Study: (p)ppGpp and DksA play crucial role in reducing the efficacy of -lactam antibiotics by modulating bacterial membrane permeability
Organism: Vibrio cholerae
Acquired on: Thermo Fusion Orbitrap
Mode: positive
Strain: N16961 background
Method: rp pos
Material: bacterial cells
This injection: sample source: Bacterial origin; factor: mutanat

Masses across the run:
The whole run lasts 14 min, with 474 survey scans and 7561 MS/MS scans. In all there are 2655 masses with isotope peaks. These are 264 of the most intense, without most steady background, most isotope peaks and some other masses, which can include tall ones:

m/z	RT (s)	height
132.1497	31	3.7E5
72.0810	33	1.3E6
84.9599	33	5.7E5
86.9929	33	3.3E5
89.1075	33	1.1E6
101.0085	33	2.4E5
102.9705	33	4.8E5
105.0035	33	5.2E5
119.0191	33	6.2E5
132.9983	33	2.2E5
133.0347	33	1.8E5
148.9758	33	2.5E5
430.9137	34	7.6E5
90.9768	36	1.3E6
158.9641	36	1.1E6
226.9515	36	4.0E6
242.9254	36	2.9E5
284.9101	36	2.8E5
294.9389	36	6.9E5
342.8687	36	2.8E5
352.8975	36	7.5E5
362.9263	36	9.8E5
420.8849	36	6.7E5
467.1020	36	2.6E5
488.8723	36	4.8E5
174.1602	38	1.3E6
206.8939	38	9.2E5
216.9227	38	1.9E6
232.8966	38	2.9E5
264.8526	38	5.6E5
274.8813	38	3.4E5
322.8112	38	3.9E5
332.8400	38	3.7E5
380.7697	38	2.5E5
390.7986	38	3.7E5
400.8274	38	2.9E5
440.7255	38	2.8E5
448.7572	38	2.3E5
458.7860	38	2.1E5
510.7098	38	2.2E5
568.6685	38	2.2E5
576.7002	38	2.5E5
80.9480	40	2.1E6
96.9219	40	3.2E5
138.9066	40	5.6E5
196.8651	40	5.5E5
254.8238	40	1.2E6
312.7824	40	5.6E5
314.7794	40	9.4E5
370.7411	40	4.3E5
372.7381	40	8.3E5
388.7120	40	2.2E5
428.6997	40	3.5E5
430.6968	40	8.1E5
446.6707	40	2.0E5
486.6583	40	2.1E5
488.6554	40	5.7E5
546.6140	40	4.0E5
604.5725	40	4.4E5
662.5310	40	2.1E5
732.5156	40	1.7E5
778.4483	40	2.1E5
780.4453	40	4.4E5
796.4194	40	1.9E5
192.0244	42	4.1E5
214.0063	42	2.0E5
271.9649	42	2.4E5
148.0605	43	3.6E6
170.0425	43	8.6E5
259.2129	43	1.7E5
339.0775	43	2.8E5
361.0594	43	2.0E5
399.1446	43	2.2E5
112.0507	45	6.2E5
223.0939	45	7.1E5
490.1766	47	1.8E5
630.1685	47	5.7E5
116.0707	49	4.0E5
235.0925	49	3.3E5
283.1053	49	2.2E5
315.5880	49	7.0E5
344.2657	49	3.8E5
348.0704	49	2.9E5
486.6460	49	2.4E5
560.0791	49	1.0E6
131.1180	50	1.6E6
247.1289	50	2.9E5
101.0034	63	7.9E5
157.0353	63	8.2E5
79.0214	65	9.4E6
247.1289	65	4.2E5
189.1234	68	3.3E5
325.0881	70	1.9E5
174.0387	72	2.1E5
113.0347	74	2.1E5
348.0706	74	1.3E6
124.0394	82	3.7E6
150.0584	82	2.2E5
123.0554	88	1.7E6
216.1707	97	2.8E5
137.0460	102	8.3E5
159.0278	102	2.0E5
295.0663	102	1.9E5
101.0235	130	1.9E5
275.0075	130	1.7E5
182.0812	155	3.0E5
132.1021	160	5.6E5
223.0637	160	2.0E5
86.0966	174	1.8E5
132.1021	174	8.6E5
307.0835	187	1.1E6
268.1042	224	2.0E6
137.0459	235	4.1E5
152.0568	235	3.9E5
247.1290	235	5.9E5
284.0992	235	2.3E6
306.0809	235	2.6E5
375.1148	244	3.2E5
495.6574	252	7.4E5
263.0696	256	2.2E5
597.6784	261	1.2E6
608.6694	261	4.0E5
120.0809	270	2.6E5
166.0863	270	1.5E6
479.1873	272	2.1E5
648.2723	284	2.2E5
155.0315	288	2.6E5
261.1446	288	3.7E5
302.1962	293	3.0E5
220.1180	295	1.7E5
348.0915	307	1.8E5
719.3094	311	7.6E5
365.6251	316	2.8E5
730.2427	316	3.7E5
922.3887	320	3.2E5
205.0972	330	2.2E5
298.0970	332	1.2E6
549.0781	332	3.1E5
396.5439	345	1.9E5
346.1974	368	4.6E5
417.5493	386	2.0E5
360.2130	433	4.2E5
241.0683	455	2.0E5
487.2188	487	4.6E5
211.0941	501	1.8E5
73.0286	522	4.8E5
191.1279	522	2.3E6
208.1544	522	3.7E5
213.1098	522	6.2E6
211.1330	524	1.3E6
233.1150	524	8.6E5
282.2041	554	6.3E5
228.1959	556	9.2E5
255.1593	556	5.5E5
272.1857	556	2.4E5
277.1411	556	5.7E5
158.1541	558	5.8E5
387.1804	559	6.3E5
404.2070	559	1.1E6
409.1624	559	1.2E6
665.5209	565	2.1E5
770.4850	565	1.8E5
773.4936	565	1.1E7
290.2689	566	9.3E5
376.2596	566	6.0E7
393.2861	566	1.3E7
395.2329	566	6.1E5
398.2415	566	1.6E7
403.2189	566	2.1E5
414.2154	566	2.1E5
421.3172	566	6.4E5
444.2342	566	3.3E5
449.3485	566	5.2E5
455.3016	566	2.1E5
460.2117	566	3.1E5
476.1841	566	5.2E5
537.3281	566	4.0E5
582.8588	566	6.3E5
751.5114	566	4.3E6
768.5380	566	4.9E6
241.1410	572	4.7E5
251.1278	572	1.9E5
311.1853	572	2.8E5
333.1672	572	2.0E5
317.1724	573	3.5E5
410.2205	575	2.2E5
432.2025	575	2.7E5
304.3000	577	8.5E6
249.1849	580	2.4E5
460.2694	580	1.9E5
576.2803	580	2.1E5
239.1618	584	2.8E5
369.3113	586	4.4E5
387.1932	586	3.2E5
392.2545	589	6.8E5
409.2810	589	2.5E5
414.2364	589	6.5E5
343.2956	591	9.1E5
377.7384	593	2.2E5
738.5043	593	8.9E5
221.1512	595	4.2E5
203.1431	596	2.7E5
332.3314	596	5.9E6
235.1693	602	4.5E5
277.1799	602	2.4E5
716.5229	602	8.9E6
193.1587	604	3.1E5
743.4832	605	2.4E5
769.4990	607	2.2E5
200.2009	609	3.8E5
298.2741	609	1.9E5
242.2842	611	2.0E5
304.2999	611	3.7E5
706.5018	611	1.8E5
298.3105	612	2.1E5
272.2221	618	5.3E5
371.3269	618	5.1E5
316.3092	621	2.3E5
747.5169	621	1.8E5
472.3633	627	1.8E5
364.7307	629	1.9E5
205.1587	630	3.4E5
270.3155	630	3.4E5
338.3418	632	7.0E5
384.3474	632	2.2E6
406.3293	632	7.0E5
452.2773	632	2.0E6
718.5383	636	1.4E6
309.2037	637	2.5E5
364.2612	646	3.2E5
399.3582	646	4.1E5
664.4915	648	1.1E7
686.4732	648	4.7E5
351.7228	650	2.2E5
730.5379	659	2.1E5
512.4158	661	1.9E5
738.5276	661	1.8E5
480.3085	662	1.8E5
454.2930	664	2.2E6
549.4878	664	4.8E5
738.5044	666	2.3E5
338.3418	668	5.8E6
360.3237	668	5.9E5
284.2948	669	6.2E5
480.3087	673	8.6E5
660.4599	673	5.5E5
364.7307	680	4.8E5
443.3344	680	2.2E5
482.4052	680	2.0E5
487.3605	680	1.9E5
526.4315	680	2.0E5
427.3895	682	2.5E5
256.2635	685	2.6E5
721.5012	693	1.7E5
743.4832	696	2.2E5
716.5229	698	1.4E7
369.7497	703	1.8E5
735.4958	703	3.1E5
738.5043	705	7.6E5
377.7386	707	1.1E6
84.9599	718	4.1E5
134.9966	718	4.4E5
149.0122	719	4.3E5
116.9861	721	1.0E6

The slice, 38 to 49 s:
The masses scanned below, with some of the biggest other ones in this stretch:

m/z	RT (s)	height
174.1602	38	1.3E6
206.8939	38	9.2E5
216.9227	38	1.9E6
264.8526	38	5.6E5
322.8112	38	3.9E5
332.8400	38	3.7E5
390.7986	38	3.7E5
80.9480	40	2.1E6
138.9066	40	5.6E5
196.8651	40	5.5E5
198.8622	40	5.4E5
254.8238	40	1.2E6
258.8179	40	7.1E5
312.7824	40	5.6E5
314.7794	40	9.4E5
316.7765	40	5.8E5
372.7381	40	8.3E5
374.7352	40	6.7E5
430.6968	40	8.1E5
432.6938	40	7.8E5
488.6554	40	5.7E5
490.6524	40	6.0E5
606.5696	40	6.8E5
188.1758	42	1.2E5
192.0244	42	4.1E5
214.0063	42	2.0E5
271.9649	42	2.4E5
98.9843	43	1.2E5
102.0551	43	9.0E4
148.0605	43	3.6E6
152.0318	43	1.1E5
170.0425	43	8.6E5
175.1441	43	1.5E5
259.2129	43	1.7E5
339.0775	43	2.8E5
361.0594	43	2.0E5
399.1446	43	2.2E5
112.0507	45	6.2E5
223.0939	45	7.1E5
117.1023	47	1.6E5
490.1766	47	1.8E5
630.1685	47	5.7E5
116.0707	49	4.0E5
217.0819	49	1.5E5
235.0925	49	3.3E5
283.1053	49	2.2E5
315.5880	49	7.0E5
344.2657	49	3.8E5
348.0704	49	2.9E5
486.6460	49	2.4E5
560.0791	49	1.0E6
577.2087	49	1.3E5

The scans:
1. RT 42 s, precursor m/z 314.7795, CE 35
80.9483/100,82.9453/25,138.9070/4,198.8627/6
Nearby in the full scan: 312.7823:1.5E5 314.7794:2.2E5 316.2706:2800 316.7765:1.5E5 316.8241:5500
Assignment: Likely inorganic or metal-containing ion.

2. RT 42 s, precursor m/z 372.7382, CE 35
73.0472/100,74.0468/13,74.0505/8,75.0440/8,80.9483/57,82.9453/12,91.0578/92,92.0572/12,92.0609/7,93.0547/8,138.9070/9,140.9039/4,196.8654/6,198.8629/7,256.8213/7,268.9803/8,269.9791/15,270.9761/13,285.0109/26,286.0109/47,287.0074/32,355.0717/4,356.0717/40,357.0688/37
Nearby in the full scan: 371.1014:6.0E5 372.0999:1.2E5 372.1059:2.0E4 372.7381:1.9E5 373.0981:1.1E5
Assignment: Likely inorganic or metal-containing ion. This scan alone may not settle the call. The spectrum may be mixed.

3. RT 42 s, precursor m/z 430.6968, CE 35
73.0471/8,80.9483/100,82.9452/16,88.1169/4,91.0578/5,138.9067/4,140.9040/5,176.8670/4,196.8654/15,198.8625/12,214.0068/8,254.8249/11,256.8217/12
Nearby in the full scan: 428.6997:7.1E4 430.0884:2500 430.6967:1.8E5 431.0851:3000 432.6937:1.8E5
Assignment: Likely inorganic or metal-containing ion.

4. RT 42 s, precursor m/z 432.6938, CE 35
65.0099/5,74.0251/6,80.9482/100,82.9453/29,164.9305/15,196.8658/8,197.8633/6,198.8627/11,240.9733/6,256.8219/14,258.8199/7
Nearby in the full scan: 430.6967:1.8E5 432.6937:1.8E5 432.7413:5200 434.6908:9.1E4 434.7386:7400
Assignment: Likely inorganic or metal-containing ion.

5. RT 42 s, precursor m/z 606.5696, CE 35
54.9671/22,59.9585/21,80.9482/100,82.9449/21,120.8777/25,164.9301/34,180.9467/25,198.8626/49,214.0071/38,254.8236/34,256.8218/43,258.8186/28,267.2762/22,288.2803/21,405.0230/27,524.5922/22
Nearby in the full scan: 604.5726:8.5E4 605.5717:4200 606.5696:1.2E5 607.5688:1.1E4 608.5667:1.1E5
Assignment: Likely inorganic or metal-containing ion.

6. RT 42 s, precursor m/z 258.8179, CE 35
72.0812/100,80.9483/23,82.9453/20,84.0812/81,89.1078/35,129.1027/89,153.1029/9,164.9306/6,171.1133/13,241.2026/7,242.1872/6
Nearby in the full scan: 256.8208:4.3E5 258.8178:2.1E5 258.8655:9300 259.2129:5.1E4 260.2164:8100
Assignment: Likely inorganic or metal-containing ion. This scan alone may not settle the call.

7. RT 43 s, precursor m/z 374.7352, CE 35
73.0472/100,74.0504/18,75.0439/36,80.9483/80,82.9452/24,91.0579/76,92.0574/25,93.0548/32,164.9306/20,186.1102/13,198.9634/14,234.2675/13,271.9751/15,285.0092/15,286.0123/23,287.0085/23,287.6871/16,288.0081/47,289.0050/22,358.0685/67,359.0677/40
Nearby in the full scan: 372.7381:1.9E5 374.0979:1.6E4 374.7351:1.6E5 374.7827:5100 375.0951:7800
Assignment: Likely inorganic or metal-containing ion. This scan alone may not settle the call.

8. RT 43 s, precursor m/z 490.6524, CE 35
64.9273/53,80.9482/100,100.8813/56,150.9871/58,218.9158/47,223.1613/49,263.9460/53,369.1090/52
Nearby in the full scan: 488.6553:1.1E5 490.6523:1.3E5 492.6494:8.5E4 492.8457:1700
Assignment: Likely inorganic or metal-containing ion.

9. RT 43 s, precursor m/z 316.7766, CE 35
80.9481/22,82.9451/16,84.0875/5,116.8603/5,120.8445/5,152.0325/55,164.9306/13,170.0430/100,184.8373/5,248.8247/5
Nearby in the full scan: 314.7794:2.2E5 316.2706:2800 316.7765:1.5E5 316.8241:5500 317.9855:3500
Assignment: Likely inorganic or metal-containing ion. This scan alone may not settle the call.

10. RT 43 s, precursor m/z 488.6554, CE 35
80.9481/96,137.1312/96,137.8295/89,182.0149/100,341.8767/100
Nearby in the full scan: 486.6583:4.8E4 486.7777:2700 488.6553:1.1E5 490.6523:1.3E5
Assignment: Likely inorganic or metal-containing ion. This scan alone may not settle the call.

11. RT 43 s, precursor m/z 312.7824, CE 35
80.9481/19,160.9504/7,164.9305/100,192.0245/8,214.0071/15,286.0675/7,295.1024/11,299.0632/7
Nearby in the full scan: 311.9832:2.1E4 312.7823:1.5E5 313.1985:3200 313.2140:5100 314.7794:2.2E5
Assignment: Likely inorganic or metal-containing ion. This scan alone may not settle the call.

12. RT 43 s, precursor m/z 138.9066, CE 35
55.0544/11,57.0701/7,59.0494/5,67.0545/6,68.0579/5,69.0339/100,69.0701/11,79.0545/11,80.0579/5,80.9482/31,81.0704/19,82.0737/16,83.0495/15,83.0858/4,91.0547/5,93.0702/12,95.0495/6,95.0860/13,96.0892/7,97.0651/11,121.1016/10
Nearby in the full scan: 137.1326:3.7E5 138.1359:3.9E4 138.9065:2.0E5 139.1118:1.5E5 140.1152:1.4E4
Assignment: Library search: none. No formula scored well.

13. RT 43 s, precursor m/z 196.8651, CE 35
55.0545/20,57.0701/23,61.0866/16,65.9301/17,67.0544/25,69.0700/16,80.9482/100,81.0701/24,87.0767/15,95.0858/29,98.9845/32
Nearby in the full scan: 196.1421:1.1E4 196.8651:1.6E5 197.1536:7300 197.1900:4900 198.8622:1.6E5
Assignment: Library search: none. No formula scored well.

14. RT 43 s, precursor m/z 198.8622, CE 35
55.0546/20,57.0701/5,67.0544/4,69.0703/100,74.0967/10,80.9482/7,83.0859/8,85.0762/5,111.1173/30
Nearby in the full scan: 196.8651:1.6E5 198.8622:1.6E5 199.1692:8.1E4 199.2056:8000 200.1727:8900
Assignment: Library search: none. No formula scored well.

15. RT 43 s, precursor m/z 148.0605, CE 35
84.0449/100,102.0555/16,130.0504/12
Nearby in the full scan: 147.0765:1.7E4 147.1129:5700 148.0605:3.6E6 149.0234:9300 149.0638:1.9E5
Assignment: glutamic acid, NC(CCC(=O)O)C(=O)O; C5H9NO4, [M+H]+. No standard was run.
Fragment ions:
  84.0449 C4H6NO+ loss of CH2O2 + H2O
  102.0555 C4H8NO2+ loss of CH2O2
  130.0504 C5H8NO3+ loss of H2O
Ranked candidates for C5H9NO4 [M+H]+:
  glutamic acid, NC(CCC(=O)O)C(=O)O 0.94
  other 0.06

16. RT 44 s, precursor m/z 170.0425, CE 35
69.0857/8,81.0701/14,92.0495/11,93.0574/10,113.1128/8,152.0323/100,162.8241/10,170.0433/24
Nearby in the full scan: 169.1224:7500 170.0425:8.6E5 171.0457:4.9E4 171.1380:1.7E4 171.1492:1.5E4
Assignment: Comes out with scan 15, and together they fit one molecule, C5H9NO4, as [M+H]+ there and [M+Na]+ here. [M+Na]+ of C5H9NO4, probably glutamic acid, NC(CCC(=O)O)C(=O)O.
Fragment ions:
  152.0323 C5H7NNaO3+ loss of H2O
  170.0433 C5H9NNaO4+ precursor
Ranked candidates for C5H9NO4 [M+Na]+:
  glutamic acid, NC(CCC(=O)O)C(=O)O 0.89
  other 0.11

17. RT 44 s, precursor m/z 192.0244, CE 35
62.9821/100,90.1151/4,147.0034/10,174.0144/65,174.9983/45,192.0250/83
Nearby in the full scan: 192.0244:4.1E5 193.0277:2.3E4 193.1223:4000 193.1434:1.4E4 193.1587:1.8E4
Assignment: Comes out with scan 15, and together they fit one molecule, C5H9NO4, as [M+H]+ there and [M+2Na-H]+ here. From this scan alone: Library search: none. No formula scored well. Mass differences fit NH3 to 174.9983, H2O to 174.0144, C5H7NO3 to 62.9821.

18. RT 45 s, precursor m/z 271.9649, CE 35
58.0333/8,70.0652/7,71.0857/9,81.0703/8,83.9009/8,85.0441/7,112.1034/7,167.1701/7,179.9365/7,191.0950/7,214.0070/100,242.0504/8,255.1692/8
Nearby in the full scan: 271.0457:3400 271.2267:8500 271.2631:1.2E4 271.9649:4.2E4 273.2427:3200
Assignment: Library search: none. No formula scored well. By mass alone: 71.0857 C5H11+, 70.0652 C4H8N+.

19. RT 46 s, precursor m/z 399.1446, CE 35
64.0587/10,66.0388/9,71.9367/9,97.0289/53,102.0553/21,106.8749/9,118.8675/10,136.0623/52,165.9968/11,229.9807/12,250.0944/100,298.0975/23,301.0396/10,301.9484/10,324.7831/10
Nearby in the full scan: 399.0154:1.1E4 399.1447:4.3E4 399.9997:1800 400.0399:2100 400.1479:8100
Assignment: [M+H]+ of C15H22N6O5S. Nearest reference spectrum S-adenosyl-L-methionine, C[S+](CCC(N)C(=O)[O-])CC1OC(n2cnc3c(N)ncnc32)C(O)C1O; the fit is partial, so an isomer is as likely.
Fragment ions:
  97.0289 C5H5O2+
  102.0553 C4H8NO2+
  136.0623 C5H6N5+
  250.0944 C10H12N5O3+
  298.0975 C11H16N5O3S+

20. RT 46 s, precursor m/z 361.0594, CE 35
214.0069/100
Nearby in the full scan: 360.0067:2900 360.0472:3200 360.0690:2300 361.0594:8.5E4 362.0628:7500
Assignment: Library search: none. Candidate ion formulas, none certain: C16H14N2O6P+ 0.16.

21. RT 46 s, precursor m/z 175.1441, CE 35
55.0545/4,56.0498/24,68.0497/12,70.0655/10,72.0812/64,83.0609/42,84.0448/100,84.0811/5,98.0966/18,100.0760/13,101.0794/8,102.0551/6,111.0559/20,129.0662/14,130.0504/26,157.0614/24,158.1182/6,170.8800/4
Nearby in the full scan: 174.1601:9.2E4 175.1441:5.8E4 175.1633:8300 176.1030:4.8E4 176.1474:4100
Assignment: Likely formula C8H18N2O2 ([M+H]+, ion C8H19N2O2+).
Fragment ions:
  55.0545 C4H7+
  56.0498 C3H6N+
  68.0497 C4H6N+
  70.0655 C4H8N+
  72.0812 C4H10N+
  83.0609 C4H7N2+
  84.0448 C4H6NO+
  84.0811 C5H10N+ loss of C3H9NO2
  98.0966 C6H12N+ loss of C2H7NO2
  100.0760 C5H10NO+ loss of C3H9NO
  102.0551 C4H8NO2+ loss of C4H11N
  158.1182 C8H16NO2+ loss of NH3
Ranked candidates for C8H18N2O2 [M+H]+:
  CC(O)CC(=O)NCCCCN (in silico) 0.12
  CC(CC(=O)O)NCCCCN 0.10
  other 0.78

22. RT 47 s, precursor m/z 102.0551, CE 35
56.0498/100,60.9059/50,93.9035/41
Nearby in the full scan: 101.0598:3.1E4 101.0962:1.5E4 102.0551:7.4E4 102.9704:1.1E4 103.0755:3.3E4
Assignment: Elutes with scan 15, which has this ion among its fragments, so it may be a piece formed before the scan. Without that clue: Composition C4H8NO2+; not identified further. May be an in-source fragment.
Fragment ions:
  56.0498 C3H6N+ loss of CH2O2

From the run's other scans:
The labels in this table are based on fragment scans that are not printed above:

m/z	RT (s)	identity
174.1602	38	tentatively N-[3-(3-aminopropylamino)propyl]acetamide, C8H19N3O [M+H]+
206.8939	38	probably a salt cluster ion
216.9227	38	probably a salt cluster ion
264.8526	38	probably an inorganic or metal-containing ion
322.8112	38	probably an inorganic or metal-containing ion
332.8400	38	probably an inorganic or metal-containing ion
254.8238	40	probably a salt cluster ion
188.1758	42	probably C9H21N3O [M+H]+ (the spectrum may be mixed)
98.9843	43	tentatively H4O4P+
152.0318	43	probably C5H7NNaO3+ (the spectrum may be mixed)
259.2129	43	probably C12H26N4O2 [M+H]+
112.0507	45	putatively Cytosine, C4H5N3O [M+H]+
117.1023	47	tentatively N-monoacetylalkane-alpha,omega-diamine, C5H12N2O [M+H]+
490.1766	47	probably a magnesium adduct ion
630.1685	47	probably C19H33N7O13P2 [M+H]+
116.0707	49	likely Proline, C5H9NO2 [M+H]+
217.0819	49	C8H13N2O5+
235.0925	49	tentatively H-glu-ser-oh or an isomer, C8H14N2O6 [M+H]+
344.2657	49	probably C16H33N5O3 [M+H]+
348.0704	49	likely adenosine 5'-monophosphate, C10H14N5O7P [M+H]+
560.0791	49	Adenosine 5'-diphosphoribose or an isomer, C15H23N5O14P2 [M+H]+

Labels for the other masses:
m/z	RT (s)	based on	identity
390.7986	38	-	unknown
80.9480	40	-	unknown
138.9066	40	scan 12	unknown
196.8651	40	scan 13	unknown
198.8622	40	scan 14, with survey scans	probably an isotope peak of 196.8651
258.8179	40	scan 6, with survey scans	probably an isotope peak of 256.8208
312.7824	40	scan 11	probably an inorganic or metal-containing ion
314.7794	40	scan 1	probably an inorganic or metal-containing ion
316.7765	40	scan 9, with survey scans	probably an isotope peak of 314.7794
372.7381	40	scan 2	probably an inorganic or metal-containing ion
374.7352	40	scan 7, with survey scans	probably an isotope peak of 372.7381
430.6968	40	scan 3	probably an inorganic or metal-containing ion
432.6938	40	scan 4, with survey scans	probably an isotope peak of 430.6968
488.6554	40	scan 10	probably an inorganic or metal-containing ion
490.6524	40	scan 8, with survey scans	probably an isotope peak of 488.6554
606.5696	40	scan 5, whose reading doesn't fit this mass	unknown
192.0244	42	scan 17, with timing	probably [M+2Na-H]+ of the molecule that gives 148.0605 (glutamic acid)
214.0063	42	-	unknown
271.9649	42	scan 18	unknown
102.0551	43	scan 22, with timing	C4H8NO2+, probably an in-source fragment of the molecule that gives 148.0605 (glutamic acid)
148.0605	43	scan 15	glutamic acid, C5H9NO4 [M+H]+
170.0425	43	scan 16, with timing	probably [M+Na]+ of the molecule that gives 148.0605 (glutamic acid)
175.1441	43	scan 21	probably C8H18N2O2 [M+H]+
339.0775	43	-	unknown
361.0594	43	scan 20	unknown
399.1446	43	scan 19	tentatively S-adenosyl-L-methionine or an isomer, C15H22N6O5S [M+H]+
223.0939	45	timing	probably [2M+H]+ of the molecule that gives 112.0507 (putatively Cytosine)
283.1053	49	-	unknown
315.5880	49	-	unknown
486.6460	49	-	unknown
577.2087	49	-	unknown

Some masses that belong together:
- At 43 s, 4 masses probably come from one molecule, glutamic acid (C5H9NO4): 148.0605 [M+H]+, 170.0425 [M+Na]+, 192.0244 [M+2Na-H]+ and 102.0551 fragment.
- At 45 s, 2 masses probably come from one molecule, putatively Cytosine (C4H5N3O): 112.0507 [M+H]+ and 223.0939 [2M+H]+.